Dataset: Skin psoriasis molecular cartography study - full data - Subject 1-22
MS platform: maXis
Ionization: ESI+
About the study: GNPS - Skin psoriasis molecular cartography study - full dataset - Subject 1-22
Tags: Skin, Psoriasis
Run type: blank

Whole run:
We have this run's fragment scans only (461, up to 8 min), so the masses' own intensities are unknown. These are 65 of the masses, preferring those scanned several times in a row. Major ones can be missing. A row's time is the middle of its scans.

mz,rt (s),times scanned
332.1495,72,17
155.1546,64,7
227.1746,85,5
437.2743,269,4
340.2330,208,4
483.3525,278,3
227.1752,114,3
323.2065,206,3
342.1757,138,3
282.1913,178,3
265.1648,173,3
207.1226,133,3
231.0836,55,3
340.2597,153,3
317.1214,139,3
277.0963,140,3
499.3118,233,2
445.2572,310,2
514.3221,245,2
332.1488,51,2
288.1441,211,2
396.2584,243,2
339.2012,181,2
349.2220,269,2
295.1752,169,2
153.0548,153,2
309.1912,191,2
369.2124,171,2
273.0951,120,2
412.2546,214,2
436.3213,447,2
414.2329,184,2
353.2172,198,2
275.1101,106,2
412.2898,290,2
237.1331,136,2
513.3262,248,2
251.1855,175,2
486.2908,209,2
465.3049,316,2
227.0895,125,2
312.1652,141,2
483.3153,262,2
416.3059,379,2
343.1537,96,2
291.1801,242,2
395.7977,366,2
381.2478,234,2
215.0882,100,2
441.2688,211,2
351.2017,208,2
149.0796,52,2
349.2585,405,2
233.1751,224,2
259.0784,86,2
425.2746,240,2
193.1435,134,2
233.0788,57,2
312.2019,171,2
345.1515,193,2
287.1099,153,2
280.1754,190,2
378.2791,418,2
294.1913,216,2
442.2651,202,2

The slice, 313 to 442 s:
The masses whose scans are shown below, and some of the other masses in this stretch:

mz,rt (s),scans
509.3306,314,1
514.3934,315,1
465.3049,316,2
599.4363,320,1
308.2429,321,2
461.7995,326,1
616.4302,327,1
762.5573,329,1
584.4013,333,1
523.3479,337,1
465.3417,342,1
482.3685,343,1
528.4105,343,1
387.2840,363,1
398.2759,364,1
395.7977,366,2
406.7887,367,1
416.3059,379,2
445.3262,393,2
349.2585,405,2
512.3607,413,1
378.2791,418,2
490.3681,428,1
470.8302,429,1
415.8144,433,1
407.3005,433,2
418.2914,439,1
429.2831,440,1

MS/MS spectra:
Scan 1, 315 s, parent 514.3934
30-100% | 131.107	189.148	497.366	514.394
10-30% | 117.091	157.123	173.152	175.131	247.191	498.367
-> Neutral losses: NH3 to 497.366. Fragments with one fitting formula: 117.091 C6H13O2+. No formula scored well. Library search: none.

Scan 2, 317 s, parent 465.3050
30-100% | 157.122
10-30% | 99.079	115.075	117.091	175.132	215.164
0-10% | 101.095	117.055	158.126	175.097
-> Ion C23H45O9+, likely [M+H]+ of C23H44O9; structure open. (p = 0.75).
Peak formulas, by exact mass:
  m/z 99.079 C6H11O+
  m/z 101.095 C6H13O+
  m/z 115.075 C6H11O2+
  m/z 117.055 C5H9O3+
  m/z 117.091 C6H13O2+
  m/z 157.122 C9H17O2+
  m/z 175.097 C8H15O4+
  m/z 215.164 C12H23O3+

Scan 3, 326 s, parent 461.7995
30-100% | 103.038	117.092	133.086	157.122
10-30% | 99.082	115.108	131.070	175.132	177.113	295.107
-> Fragments with one fitting formula: 117.092 C6H13O2+. No formula scored well. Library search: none.

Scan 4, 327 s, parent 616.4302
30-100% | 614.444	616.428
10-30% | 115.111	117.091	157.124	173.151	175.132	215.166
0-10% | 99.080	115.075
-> No formula scored well. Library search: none.

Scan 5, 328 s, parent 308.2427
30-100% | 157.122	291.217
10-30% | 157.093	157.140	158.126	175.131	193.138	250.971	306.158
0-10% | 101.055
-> Neutral losses: NH3 to 291.217. Candidate ion formulas, none certain: C15H34NO5+, score 0.28. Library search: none.

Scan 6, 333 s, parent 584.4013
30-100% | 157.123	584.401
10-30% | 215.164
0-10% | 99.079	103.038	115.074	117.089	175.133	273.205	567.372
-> Neutral losses: NH3 to 567.372. Candidate ion formulas, none certain: C34H54N3O5+, score 0.21. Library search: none.

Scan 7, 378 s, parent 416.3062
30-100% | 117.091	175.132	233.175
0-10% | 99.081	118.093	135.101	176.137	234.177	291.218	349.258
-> Fragments with one fitting formula: 135.101 C6H15O3+, 99.081 C6H11O+. No formula scored well. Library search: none.

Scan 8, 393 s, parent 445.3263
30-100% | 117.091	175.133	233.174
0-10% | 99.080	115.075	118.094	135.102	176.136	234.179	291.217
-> Fragments with one fitting formula: 135.102 C6H15O3+. Candidate ion formulas, none certain: C23H45N2O6+, score 0.24. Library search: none.

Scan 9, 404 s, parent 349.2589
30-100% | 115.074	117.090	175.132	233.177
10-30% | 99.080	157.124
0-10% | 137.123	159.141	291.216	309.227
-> The ion at 175.132 would be the monomer if this is a proton-bound dimer. Candidate ion formulas, none certain: C19H33N4O2+, score 0.17. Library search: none.

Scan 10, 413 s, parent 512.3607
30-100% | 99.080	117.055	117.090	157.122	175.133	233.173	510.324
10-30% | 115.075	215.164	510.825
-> Fragments with one fitting formula: 117.055 C5H9O3+. Candidate ion formulas, none certain: C28H50NO7+, score 0.09. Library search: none.

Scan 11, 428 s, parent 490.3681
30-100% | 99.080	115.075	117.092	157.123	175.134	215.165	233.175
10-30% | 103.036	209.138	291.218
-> Fragments with one fitting formula: 157.123 C9H17O2+, 117.092 C6H13O2+. No formula scored well. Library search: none.

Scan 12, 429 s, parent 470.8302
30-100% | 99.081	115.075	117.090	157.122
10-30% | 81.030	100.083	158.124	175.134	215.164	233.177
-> No formula scored well. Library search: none.

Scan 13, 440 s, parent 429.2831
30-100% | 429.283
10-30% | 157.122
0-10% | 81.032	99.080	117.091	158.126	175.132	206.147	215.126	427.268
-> Best ion formula, uncertain: C21H42NaO7+. This ion alone may not settle the call. (p = 0.61).
Peak formulas, by exact mass:
  m/z 81.032 C3H6NaO+
  m/z 99.080 C6H11O+
  m/z 117.091 C6H13O2+
  m/z 157.122 C9H17O2+
  m/z 429.283 precursor

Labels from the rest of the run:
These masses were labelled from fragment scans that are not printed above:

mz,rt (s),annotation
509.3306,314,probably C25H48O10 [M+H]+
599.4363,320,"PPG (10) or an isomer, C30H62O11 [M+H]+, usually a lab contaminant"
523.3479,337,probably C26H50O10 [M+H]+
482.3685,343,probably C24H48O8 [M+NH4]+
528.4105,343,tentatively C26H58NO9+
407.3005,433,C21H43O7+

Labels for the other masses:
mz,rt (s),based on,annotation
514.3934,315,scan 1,unassigned
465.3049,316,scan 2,probably C23H44O9 [M+H]+
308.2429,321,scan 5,unassigned
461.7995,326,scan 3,unassigned
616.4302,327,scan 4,unassigned
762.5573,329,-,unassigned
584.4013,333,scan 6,unassigned
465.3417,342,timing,probably [M+H]+ of the molecule that gives 482.3685 (C24H48O8)
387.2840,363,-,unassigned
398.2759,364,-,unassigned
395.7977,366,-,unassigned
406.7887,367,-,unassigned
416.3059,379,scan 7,unassigned
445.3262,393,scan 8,unassigned
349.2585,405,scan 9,unassigned
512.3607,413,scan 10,unassigned
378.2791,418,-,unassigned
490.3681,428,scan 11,unassigned
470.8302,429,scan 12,unassigned
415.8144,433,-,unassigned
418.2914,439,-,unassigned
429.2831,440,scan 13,tentatively C21H42NaO7+

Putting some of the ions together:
- At 343 s, 2 masses probably come from one molecule, C24H48O8: 482.3685 [M+NH4]+ and 465.3417 [M+H]+.